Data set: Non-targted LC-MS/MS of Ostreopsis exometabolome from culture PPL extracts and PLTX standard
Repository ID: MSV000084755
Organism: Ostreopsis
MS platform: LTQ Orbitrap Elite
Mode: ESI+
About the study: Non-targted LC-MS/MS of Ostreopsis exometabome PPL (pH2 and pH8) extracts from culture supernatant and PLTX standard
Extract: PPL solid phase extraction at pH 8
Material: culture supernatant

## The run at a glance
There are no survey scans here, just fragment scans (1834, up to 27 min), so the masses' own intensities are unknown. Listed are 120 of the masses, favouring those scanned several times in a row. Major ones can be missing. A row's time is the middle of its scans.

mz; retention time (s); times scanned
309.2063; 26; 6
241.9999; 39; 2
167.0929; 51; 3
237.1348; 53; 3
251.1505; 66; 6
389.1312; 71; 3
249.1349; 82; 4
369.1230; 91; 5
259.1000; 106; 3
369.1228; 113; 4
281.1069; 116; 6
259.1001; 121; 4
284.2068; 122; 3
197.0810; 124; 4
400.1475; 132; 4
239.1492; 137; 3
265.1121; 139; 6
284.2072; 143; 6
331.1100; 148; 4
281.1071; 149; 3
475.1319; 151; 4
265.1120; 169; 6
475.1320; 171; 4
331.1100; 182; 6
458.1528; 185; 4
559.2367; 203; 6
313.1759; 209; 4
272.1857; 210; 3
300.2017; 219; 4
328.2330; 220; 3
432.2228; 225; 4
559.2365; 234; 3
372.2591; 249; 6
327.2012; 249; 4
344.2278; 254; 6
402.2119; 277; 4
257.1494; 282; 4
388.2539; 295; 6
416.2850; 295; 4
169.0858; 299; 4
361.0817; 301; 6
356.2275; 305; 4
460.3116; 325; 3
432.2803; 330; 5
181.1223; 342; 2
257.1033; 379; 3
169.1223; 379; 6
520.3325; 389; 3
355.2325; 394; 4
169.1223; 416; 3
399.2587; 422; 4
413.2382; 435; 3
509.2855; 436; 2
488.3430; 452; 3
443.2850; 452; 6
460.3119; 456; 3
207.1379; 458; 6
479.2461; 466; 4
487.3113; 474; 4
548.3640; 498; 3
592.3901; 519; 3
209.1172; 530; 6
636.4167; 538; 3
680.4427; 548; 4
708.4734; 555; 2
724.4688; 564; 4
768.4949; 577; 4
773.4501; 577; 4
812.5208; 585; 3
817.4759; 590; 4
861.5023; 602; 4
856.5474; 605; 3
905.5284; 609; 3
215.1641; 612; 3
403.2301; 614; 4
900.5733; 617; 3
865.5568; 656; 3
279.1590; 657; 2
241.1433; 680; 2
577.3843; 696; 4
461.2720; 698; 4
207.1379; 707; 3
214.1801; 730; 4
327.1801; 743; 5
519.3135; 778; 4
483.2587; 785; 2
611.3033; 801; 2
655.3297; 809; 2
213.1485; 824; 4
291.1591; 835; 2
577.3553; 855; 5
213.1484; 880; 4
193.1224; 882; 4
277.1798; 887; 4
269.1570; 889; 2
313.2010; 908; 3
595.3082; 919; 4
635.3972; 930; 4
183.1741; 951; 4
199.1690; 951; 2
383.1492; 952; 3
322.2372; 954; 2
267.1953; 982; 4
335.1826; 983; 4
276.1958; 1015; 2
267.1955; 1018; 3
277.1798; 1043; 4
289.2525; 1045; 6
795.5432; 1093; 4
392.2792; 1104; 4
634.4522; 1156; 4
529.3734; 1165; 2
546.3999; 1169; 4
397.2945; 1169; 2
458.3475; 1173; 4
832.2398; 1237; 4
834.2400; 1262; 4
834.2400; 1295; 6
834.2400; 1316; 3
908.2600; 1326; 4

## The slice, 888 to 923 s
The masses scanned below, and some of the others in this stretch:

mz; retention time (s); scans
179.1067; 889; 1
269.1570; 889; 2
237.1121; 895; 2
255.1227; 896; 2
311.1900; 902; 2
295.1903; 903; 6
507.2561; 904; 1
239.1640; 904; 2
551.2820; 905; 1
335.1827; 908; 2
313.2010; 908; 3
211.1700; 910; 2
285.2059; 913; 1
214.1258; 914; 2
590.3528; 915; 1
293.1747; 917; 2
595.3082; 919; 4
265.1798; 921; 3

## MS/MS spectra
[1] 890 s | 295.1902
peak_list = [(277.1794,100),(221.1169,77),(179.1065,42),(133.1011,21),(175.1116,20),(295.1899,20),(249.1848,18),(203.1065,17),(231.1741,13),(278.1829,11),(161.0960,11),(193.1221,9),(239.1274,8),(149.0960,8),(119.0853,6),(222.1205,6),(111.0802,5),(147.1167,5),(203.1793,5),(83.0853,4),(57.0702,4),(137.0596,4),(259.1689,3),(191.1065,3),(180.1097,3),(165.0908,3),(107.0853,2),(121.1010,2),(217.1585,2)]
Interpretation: Ion C17H27O4+, likely [M+H]+ of C17H26O4; structure open. (p = 0.94).
Peaks: 295.1899 = precursor; 277.1794 = C17H25O3+ (loss of H2O); 249.1848 = C16H25O2+ (loss of CH2O2); 239.1274 = C13H19O4+ (loss of C4H8); 231.1741 = C16H23O+ (loss of CH2O2 + H2O); 221.1169 = C13H17O3+ (loss of C4H10O); 203.1793 = C15H23+ (loss of C2H4O4); 193.1221 = C12H17O2+ (loss of C5H10O2); 179.1065 = C11H15O2+ (loss of C6H12O2); 175.1116 = C12H15O+ (loss of C5H12O3); 161.0960 = C11H13O+ (loss of C6H14O3); 149.0960 = C10H13O+ (loss of C7H14O3); 147.1167 = C11H15+ (loss of C6H12O4); 133.1011 = C10H13+ (loss of C7H14O4); 119.0853 = C9H11+ (loss of C8H16O4); 111.0802 = C7H11O+ (loss of C10H16O3); 83.0853 = C6H11+
Ranked candidates for C17H26O4 [M+H]+: CC(C)(C)C1=CC(O)(CCC(=O)O)C=C(C(C)(C)C)C1=O (15%); not listed (85%)

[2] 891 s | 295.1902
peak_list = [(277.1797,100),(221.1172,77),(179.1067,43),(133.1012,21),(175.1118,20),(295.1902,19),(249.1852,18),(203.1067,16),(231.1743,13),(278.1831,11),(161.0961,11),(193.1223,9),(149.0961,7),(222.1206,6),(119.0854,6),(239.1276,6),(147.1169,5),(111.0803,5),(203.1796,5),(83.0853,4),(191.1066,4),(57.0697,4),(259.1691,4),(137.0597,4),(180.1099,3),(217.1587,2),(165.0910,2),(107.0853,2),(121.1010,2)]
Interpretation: Ion C17H27O4+, likely [M+H]+ of C17H26O4; structure open. (p = 0.94).
Peaks: 295.1902 = precursor; 277.1797 = C17H25O3+ (loss of H2O); 249.1852 = C16H25O2+ (loss of CH2O2); 239.1276 = C13H19O4+ (loss of C4H8); 231.1743 = C16H23O+ (loss of CH2O2 + H2O); 221.1172 = C13H17O3+ (loss of C4H10O); 203.1796 = C15H23+ (loss of C2H4O4); 193.1223 = C12H17O2+ (loss of C5H10O2); 179.1067 = C11H15O2+ (loss of C6H12O2); 175.1118 = C12H15O+ (loss of C5H12O3); 161.0961 = C11H13O+ (loss of C6H14O3); 149.0961 = C10H13O+ (loss of C7H14O3); 147.1169 = C11H15+ (loss of C6H12O4); 133.1012 = C10H13+ (loss of C7H14O4); 119.0854 = C9H11+ (loss of C8H16O4); 111.0803 = C7H11O+ (loss of C10H16O3)
Ranked candidates for C17H26O4 [M+H]+: CC(C)(C)C1=CC(O)(CCC(=O)O)C=C(C(C)(C)C)C1=O (15%); not listed (85%)

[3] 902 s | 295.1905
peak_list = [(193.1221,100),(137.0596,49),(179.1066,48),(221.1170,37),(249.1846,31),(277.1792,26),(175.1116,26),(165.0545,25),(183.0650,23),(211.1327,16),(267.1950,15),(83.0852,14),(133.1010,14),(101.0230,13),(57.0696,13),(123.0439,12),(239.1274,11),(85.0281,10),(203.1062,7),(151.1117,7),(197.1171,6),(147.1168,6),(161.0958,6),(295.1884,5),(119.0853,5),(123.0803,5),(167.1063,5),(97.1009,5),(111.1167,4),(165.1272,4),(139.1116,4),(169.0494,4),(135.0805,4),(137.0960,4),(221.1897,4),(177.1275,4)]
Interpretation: Ion formula C17H27O4+; adduct and structure open. (p = 0.99).
Peaks: 295.1884 = precursor; 277.1792 = C17H25O3+ (loss of H2O); 267.1950 = C16H27O3+ (loss of CO); 249.1846 = C16H25O2+ (loss of CH2O2); 239.1274 = C13H19O4+ (loss of C4H8); 221.1897 = C15H25O+ (loss of C2H2O3); 221.1170 = C13H17O3+ (loss of C4H10O); 211.1327 = C12H19O3+ (loss of C5H8O); 197.1171 = C11H17O3+ (loss of C6H10O); 193.1221 = C12H17O2+ (loss of C5H10O2); 183.0650 = C9H11O4+ (loss of C8H16); 179.1066 = C11H15O2+ (loss of C6H12O2); 175.1116 = C12H15O+ (loss of C5H12O3); 169.0494 = C8H9O4+ (loss of C9H18); 167.1063 = C10H15O2+ (loss of C7H12O2); 165.1272 = C11H17O+ (loss of C6H10O3); 165.0545 = C9H9O3+ (loss of C8H18O); 161.0958 = C11H13O+ (loss of C6H14O3); 151.1117 = C10H15O+ (loss of C7H12O3); 147.1168 = C11H15+ (loss of C6H12O4); 139.1116 = C9H15O+ (loss of C8H12O3); 137.0960 = C9H13O+ (loss of C8H14O3); 137.0596 = C8H9O2+ (loss of C9H18O2); 135.0805 = C9H11O+ (loss of C8H16O3); 133.1010 = C10H13+ (loss of C7H14O4); 123.0803 = C8H11O+ (loss of C9H16O3); 123.0439 = C7H7O2+ (loss of C10H20O2); 119.0853 = C9H11+ (loss of C8H16O4); 111.1167 = C8H15+ (loss of C9H12O4); 101.0230 = C4H5O3+ (loss of C13H22O); 97.1009 = C7H13+ (loss of C10H14O4); 85.0281 = C4H5O2+; 83.0852 = C6H11+; 57.0696 = C4H9+

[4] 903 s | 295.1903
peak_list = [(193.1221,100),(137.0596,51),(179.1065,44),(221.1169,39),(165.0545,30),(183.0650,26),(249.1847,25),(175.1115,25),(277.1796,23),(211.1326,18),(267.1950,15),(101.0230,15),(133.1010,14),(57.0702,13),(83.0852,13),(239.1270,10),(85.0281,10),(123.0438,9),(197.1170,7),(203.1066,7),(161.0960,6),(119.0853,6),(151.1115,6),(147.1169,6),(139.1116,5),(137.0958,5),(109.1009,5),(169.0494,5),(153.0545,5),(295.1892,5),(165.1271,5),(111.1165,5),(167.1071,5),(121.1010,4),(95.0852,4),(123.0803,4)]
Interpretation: Ion formula C17H27O4+; adduct and structure open. (p = 0.99).
Peaks: 295.1892 = precursor; 277.1796 = C17H25O3+ (loss of H2O); 267.1950 = C16H27O3+ (loss of CO); 249.1847 = C16H25O2+ (loss of CH2O2); 239.1270 = C13H19O4+ (loss of C4H8); 221.1169 = C13H17O3+ (loss of C4H10O); 211.1326 = C12H19O3+ (loss of C5H8O); 197.1170 = C11H17O3+ (loss of C6H10O); 193.1221 = C12H17O2+ (loss of C5H10O2); 183.0650 = C9H11O4+ (loss of C8H16); 179.1065 = C11H15O2+ (loss of C6H12O2); 175.1115 = C12H15O+ (loss of C5H12O3); 169.0494 = C8H9O4+ (loss of C9H18); 167.1071 = C10H15O2+ (loss of C7H12O2); 165.1271 = C11H17O+ (loss of C6H10O3); 165.0545 = C9H9O3+ (loss of C8H18O); 161.0960 = C11H13O+ (loss of C6H14O3); 153.0545 = C8H9O3+ (loss of C9H18O); 151.1115 = C10H15O+ (loss of C7H12O3); 147.1169 = C11H15+ (loss of C6H12O4); 139.1116 = C9H15O+ (loss of C8H12O3); 137.0958 = C9H13O+ (loss of C8H14O3); 137.0596 = C8H9O2+ (loss of C9H18O2); 133.1010 = C10H13+ (loss of C7H14O4); 123.0803 = C8H11O+ (loss of C9H16O3); 123.0438 = C7H7O2+ (loss of C10H20O2); 121.1010 = C9H13+ (loss of C8H14O4); 119.0853 = C9H11+ (loss of C8H16O4); 111.1165 = C8H15+ (loss of C9H12O4); 109.1009 = C8H13+ (loss of C9H14O4); 101.0230 = C4H5O3+ (loss of C13H22O); 95.0852 = C7H11+; 85.0281 = C4H5O2+; 83.0852 = C6H11+; 57.0702 = C4H9+

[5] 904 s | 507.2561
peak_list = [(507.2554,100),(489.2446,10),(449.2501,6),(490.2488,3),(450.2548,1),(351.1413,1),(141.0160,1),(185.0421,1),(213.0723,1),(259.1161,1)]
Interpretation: Ion C25H40NaO9+, likely [M+Na]+ of C25H40O9; structure open. (p = 0.91).
Peaks: 507.2554 = precursor; 489.2446 = C25H38NaO8+ (loss of H2O); 449.2501 = C23H38NaO7+ (loss of C2H2O2); 351.1413 = C16H24NaO7+ (loss of C9H16O2); 213.0723 = C8H14NaO5+; 185.0421 = C6H10NaO5+; 141.0160 = C4H6NaO4+

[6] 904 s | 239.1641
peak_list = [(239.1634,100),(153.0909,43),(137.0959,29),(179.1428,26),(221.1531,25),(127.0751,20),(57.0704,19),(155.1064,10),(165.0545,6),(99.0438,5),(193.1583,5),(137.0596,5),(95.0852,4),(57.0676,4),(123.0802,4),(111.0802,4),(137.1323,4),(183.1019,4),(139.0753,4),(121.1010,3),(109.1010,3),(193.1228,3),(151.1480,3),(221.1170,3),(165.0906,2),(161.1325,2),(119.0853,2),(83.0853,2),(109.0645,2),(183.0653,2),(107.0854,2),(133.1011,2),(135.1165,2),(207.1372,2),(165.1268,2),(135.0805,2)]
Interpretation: Ion formula C14H23O3+; adduct and structure open. (p = 1.00).
Peaks: 239.1634 = precursor; 221.1531 = C14H21O2+ (loss of H2O); 193.1583 = C13H21O+ (loss of CH2O2); 193.1228 = C12H17O2+ (loss of C2H6O); 183.1019 = C10H15O3+ (loss of C4H8); 179.1428 = C12H19O+ (loss of C2H4O2); 165.0906 = C10H13O2+ (loss of C4H10O); 161.1325 = C12H17+ (loss of C2H6O3); 155.1064 = C9H15O2+ (loss of C5H8O); 153.0909 = C9H13O2+ (loss of C5H10O); 151.1480 = C11H19+ (loss of C3H4O3); 139.0753 = C8H11O2+ (loss of C6H12O); 137.1323 = C10H17+ (loss of C4H6O3); 137.0959 = C9H13O+ (loss of C5H10O2); 137.0596 = C8H9O2+ (loss of C6H14O); 135.1165 = C10H15+ (loss of C4H8O3); 133.1011 = C10H13+ (loss of C4H10O3); 127.0751 = C7H11O2+ (loss of C7H12O); 123.0802 = C8H11O+ (loss of C6H12O2); 121.1010 = C9H13+ (loss of C5H10O3); 119.0853 = C9H11+ (loss of C5H12O3); 111.0802 = C7H11O+ (loss of C7H12O2); 109.1010 = C8H13+ (loss of C6H10O3); 109.0645 = C7H9O+ (loss of C7H14O2); 107.0854 = C8H11+ (loss of C6H12O3); 99.0438 = C5H7O2+ (loss of C9H16O); 95.0852 = C7H11+ (loss of C7H12O3); 83.0853 = C6H11+ (loss of C8H12O3); 57.0704 = C4H9+ (loss of C10H14O3)

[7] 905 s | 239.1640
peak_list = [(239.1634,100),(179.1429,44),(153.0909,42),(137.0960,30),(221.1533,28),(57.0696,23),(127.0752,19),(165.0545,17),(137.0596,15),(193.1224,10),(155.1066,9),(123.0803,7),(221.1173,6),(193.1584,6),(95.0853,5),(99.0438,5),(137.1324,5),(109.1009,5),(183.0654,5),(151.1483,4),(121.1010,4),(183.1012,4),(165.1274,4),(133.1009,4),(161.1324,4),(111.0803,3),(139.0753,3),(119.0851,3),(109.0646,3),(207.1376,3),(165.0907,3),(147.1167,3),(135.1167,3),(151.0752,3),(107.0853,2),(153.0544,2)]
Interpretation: Ion formula C14H23O3+; adduct and structure open. (p = 1.00).
Peaks: 239.1634 = precursor; 221.1533 = C14H21O2+ (loss of H2O); 207.1376 = C13H19O2+ (loss of CH4O); 193.1584 = C13H21O+ (loss of CH2O2); 193.1224 = C12H17O2+ (loss of C2H6O); 183.1012 = C10H15O3+ (loss of C4H8); 179.1429 = C12H19O+ (loss of C2H4O2); 165.1274 = C11H17O+ (loss of C3H6O2); 165.0907 = C10H13O2+ (loss of C4H10O); 161.1324 = C12H17+ (loss of C2H6O3); 155.1066 = C9H15O2+ (loss of C5H8O); 153.0909 = C9H13O2+ (loss of C5H10O); 153.0544 = C8H9O3+ (loss of C6H14); 151.1483 = C11H19+ (loss of C3H4O3); 151.0752 = C9H11O2+ (loss of C5H12O); 147.1167 = C11H15+ (loss of C3H8O3); 139.0753 = C8H11O2+ (loss of C6H12O); 137.1324 = C10H17+ (loss of C4H6O3); 137.0960 = C9H13O+ (loss of C5H10O2); 137.0596 = C8H9O2+ (loss of C6H14O); 135.1167 = C10H15+ (loss of C4H8O3); 133.1009 = C10H13+ (loss of C4H10O3); 127.0752 = C7H11O2+ (loss of C7H12O); 123.0803 = C8H11O+ (loss of C6H12O2); 121.1010 = C9H13+ (loss of C5H10O3); 119.0851 = C9H11+ (loss of C5H12O3); 111.0803 = C7H11O+ (loss of C7H12O2); 109.1009 = C8H13+ (loss of C6H10O3); 109.0646 = C7H9O+ (loss of C7H14O2); 107.0853 = C8H11+ (loss of C6H12O3); 99.0438 = C5H7O2+ (loss of C9H16O); 95.0853 = C7H11+ (loss of C7H12O3); 57.0696 = C4H9+ (loss of C10H14O3)

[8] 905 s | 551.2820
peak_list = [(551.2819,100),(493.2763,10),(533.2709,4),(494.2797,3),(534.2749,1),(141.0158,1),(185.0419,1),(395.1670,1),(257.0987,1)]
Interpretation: Ion C27H44NaO10+, likely [M+Na]+ of C27H44O10; structure open. (p = 0.73).
Peaks: 551.2819 = precursor; 533.2709 = C27H42NaO9+ (loss of H2O); 493.2763 = C25H42NaO8+ (loss of C2H2O2); 395.1670 = C18H28NaO8+ (loss of C9H16O2); 257.0987 = C10H18NaO6+; 185.0419 = C6H10NaO5+; 141.0158 = C4H6NaO4+

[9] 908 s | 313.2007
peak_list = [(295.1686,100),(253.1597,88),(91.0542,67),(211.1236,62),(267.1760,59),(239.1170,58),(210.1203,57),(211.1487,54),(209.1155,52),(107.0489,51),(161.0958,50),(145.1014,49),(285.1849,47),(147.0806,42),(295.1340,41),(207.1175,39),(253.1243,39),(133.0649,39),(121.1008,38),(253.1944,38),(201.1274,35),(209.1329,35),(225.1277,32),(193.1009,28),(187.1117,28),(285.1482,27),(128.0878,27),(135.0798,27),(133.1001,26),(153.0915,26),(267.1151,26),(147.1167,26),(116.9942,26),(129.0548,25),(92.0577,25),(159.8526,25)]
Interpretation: Ion formula C17H29O5+; adduct and structure open. A better scan would help confirm this.

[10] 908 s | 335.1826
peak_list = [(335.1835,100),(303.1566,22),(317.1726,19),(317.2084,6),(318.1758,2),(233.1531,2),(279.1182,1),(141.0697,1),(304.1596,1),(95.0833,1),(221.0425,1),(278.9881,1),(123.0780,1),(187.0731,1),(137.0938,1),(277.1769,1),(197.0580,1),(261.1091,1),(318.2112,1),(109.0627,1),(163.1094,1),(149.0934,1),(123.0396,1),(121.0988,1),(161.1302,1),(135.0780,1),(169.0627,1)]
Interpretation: Ion C17H28NaO5+, likely [M+Na]+ of C17H28O5; structure open. (p = 0.97).
Peaks: 335.1835 = precursor; 317.1726 = C17H26NaO4+ (loss of H2O); 303.1566 = C16H24NaO4+ (loss of CH4O); 233.1531 = C15H21O2+; 141.0697 = C11H9+

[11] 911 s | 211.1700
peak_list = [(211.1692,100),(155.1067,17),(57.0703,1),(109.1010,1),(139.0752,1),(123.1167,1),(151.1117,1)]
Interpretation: Ion C13H23O2+, likely [M+H]+ of C13H22O2; structure open. (p = 0.74).
Peaks: 211.1692 = precursor; 155.1067 = C9H15O2+ (loss of C4H8); 109.1010 = C8H13+ (loss of C5H10O2); 57.0703 = C4H9+ (loss of C9H14O2)

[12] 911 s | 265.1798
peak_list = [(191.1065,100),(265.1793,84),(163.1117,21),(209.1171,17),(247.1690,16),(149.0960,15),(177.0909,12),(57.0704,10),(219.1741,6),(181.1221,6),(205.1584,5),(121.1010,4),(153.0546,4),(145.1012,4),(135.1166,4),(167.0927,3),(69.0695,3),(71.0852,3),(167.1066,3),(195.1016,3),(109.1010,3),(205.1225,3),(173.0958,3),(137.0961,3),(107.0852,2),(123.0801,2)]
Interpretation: Ion formula C16H25O3+; adduct and structure open. (p = 1.00).
Peaks: 265.1793 = precursor; 247.1690 = C16H23O2+ (loss of H2O); 219.1741 = C15H23O+ (loss of CH2O2); 209.1171 = C12H17O3+ (loss of C4H8); 205.1584 = C14H21O+ (loss of C2H4O2); 191.1065 = C12H15O2+ (loss of C4H10O); 181.1221 = C11H17O2+ (loss of C5H8O); 177.0909 = C11H13O2+ (loss of C5H12O); 163.1117 = C11H15O+ (loss of C5H10O2); 149.0960 = C10H13O+ (loss of C6H12O2); 57.0704 = C4H9+

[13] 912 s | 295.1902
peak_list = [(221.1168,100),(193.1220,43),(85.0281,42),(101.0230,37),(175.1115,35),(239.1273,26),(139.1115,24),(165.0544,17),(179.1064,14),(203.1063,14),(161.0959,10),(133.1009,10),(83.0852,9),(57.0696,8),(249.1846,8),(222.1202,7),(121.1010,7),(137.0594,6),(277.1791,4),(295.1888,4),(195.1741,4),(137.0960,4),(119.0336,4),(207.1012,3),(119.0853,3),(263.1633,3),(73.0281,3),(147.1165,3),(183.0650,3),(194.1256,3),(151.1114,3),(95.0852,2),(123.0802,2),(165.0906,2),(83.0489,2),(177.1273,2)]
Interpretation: Ion C17H27O4+, likely [M+H]+ of C17H26O4; structure open. (p = 0.87).
Peaks: 295.1888 = precursor; 277.1791 = C17H25O3+ (loss of H2O); 249.1846 = C16H25O2+ (loss of CH2O2); 239.1273 = C13H19O4+ (loss of C4H8); 221.1168 = C13H17O3+ (loss of C4H10O); 193.1220 = C12H17O2+ (loss of C5H10O2); 179.1064 = C11H15O2+ (loss of C6H12O2); 175.1115 = C12H15O+ (loss of C5H12O3); 165.0544 = C9H9O3+ (loss of C8H18O); 161.0959 = C11H13O+ (loss of C6H14O3); 139.1115 = C9H15O+ (loss of C8H12O3); 137.0594 = C8H9O2+ (loss of C9H18O2); 133.1009 = C10H13+ (loss of C7H14O4); 121.1010 = C9H13+ (loss of C8H14O4); 101.0230 = C4H5O3+ (loss of C13H22O); 85.0281 = C4H5O2+; 83.0852 = C6H11+; 57.0696 = C4H9+

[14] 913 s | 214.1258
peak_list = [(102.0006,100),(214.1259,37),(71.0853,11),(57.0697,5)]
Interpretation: Octhilinone, CCCCCCCCn1sccc1=O; C11H19NOS, [M+H]+. No standard was run. (p = 0.97).
Peaks: 214.1259 = precursor; 102.0006 = C3H4NOS+ (loss of C8H16); 71.0853 = C5H11+ (loss of C6H9NOS); 57.0697 = C4H9+ (loss of C7H11NOS)
Ranked candidates for C11H19NOS [M+H]+: Octhilinone, CCCCCCCCn1sccc1=O (97%); not listed (3%)

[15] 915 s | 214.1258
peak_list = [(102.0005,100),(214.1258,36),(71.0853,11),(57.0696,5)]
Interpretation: Octhilinone, CCCCCCCCn1sccc1=O; C11H19NOS, [M+H]+. No standard was run. (p = 0.97).
Peaks: 214.1258 = precursor; 102.0005 = C3H4NOS+ (loss of C8H16); 71.0853 = C5H11+ (loss of C6H9NOS); 57.0696 = C4H9+ (loss of C7H11NOS)
Ranked candidates for C11H19NOS [M+H]+: Octhilinone, CCCCCCCCn1sccc1=O (97%); not listed (3%)

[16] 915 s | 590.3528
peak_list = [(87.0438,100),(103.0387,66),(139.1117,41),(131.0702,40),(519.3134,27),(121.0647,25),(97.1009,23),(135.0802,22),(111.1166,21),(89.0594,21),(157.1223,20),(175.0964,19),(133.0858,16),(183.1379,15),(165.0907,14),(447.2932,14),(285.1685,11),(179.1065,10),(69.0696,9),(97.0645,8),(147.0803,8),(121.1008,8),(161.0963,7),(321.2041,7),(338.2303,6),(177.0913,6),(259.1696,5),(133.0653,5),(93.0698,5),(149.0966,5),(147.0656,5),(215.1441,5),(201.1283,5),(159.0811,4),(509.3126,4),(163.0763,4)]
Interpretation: Ion C29H52NO11+, likely [M+NH4]+ of C29H48O11; structure open. (p = 0.96).
Peaks: 447.2932 = C23H43O8+ (loss of C6H9NO3); 285.1685 = C15H25O5+; 259.1696 = C17H23O2+; 183.1379 = C11H19O2+; 179.1065 = C11H15O2+; 177.0913 = C11H13O2+; 175.0964 = C8H15O4+; 165.0907 = C10H13O2+; 161.0963 = C11H13O+; 159.0811 = C11H11O+; 157.1223 = C9H17O2+; 149.0966 = C10H13O+; 147.0803 = C10H11O+; 147.0656 = C6H11O4+; 139.1117 = C9H15O+; 135.0802 = C9H11O+; 133.0858 = C6H13O3+; 133.0653 = C9H9O+; 131.0702 = C6H11O3+; 121.1008 = C9H13+; 121.0647 = C8H9O+; 111.1166 = C8H15+; 103.0387 = C4H7O3+; 97.1009 = C7H13+; 97.0645 = C6H9O+; 93.0698 = C7H9+; 89.0594 = C4H9O2+; 87.0438 = C4H7O2+; 69.0696 = C5H9+

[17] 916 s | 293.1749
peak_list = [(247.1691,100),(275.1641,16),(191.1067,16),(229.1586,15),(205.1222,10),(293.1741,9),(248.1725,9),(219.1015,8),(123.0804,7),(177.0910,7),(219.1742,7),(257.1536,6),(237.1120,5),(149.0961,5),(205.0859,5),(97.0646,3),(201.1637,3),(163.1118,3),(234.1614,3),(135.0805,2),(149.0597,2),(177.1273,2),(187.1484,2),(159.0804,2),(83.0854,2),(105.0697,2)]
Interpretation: Ion formula C17H25O4+; adduct and structure open. (p = 0.99).
Peaks: 293.1741 = precursor; 275.1641 = C17H23O3+ (loss of H2O); 257.1536 = C17H21O2+ (loss of 2 H2O); 247.1691 = C16H23O2+ (loss of CH2O2); 237.1120 = C13H17O4+ (loss of C4H8); 229.1586 = C16H21O+ (loss of CH2O2 + H2O); 219.1742 = C15H23O+ (loss of C2H2O3); 219.1015 = C13H15O3+ (loss of C4H10O); 205.1222 = C13H17O2+ (loss of C4H8O2); 205.0859 = C12H13O3+ (loss of C5H12O); 191.1067 = C12H15O2+ (loss of C5H10O2); 177.0910 = C11H13O2+ (loss of C6H12O2); 149.0961 = C10H13O+ (loss of C7H12O3); 123.0804 = C8H11O+ (loss of C9H14O3)

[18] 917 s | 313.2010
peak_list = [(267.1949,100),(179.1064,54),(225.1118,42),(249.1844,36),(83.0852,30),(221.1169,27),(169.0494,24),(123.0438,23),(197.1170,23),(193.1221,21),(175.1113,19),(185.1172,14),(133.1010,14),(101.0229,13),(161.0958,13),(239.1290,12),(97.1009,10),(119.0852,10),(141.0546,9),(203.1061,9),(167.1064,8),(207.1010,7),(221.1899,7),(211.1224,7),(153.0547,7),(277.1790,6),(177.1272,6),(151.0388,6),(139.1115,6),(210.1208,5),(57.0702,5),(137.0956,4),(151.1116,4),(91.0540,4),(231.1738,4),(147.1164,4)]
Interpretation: Comes out with scan 10, and together they fit one molecule, C17H28O5, as [M+Na]+ there and [M+H]+ here. The ion is then C17H29O5+.
Peaks: 277.1790 = C17H25O3+ (loss of 2 H2O); 267.1949 = C16H27O3+ (loss of CH2O2); 249.1844 = C16H25O2+ (loss of CH2O2 + H2O); 231.1738 = C16H23O+; 225.1118 = C12H17O4+ (loss of C5H12O); 221.1899 = C15H25O+ (loss of C2H4O4); 197.1170 = C11H17O3+ (loss of C6H12O2); 193.1221 = C12H17O2+ (loss of C5H12O3); 185.1172 = C10H17O3+ (loss of C7H12O2); 179.1064 = C11H15O2+ (loss of C6H14O3); 177.1272 = C12H17O+ (loss of C5H12O4); 169.0494 = C8H9O4+ (loss of C9H20O); 167.1064 = C10H15O2+ (loss of C7H14O3); 161.0958 = C11H13O+; 153.0547 = C8H9O3+ (loss of C9H20O2); 151.1116 = C10H15O+ (loss of C7H14O4); 151.0388 = C8H7O3+; 141.0546 = C7H9O3+ (loss of C10H20O2); 139.1115 = C9H15O+ (loss of C8H14O4); 137.0956 = C9H13O+ (loss of C8H16O4); 133.1010 = C10H13+ (loss of C7H16O5); 123.0438 = C7H7O2+ (loss of C10H22O3); 119.0852 = C9H11+ (loss of C8H18O5); 101.0229 = C4H5O3+; 97.1009 = C7H13+; 91.0540 = C7H7+; 83.0852 = C6H11+; 57.0702 = C4H9+

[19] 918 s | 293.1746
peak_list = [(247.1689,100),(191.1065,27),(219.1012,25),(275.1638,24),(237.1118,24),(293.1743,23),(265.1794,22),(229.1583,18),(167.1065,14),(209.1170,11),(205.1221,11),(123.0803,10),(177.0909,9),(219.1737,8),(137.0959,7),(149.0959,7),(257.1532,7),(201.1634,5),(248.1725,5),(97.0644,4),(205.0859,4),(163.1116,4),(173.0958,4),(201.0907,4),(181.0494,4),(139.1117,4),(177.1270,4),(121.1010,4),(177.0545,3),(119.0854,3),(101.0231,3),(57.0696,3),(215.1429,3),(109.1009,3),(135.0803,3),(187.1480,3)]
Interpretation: Ion formula C17H25O4+; adduct and structure open. (p = 0.99).
Peaks: 293.1743 = precursor; 275.1638 = C17H23O3+ (loss of H2O); 265.1794 = C16H25O3+ (loss of CO); 257.1532 = C17H21O2+ (loss of 2 H2O); 247.1689 = C16H23O2+ (loss of CH2O2); 237.1118 = C13H17O4+ (loss of C4H8); 229.1583 = C16H21O+ (loss of CH2O2 + H2O); 219.1737 = C15H23O+ (loss of C2H2O3); 219.1012 = C13H15O3+ (loss of C4H10O); 209.1170 = C12H17O3+ (loss of C5H8O); 205.1221 = C13H17O2+ (loss of C4H8O2); 205.0859 = C12H13O3+ (loss of C5H12O); 201.1634 = C15H21+ (loss of C2H4O4); 191.1065 = C12H15O2+ (loss of C5H10O2); 177.0909 = C11H13O2+ (loss of C6H12O2); 167.1065 = C10H15O2+ (loss of C7H10O2); 163.1116 = C11H15O+ (loss of C6H10O3); 149.0959 = C10H13O+ (loss of C7H12O3); 137.0959 = C9H13O+ (loss of C8H12O3); 123.0803 = C8H11O+ (loss of C9H14O3); 97.0644 = C6H9O+ (loss of C11H16O3)

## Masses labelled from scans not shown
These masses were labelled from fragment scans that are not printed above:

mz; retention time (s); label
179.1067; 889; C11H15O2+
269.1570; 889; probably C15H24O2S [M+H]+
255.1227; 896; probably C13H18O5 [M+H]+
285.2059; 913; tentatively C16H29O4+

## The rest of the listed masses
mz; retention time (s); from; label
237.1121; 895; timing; probably [M+H-H2O]+ of the molecule that gives 255.1227 (C13H18O5)
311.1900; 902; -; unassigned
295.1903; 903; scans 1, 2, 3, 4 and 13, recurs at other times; probably C17H26O4 [M+H]+ (perhaps background, or a peak's tail)
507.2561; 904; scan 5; probably C25H40O9 [M+Na]+
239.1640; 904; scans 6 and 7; C14H23O3+
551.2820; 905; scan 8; probably C27H44O10 [M+Na]+
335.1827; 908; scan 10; probably C17H28O5 [M+Na]+
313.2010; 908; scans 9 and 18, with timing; probably [M+H]+ of the molecule that gives 335.1827 (C17H28O5)
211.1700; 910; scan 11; probably C13H22O2 [M+H]+
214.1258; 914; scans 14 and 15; Octhilinone, C11H19NOS [M+H]+, usually a lab contaminant
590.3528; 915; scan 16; probably C29H48O11 [M+NH4]+
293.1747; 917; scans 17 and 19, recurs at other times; C17H25O4+ (perhaps background, or a peak's tail)
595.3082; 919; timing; probably [M+Na]+ of the molecule that gives 590.3528 (C29H48O11)
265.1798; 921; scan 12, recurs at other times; C16H25O3+ (perhaps background, or a peak's tail)

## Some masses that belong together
- At 896 s, 2 masses probably come from one molecule, C13H18O5: 255.1227 [M+H]+ and 237.1121 [M+H-H2O]+.
- At 908 s, 2 masses probably come from one molecule, C17H28O5: 335.1827 [M+Na]+ and 313.2010 [M+H]+.
- At 915 s, 2 masses probably come from one molecule, C29H48O11: 590.3528 [M+NH4]+ and 595.3082 [M+Na]+.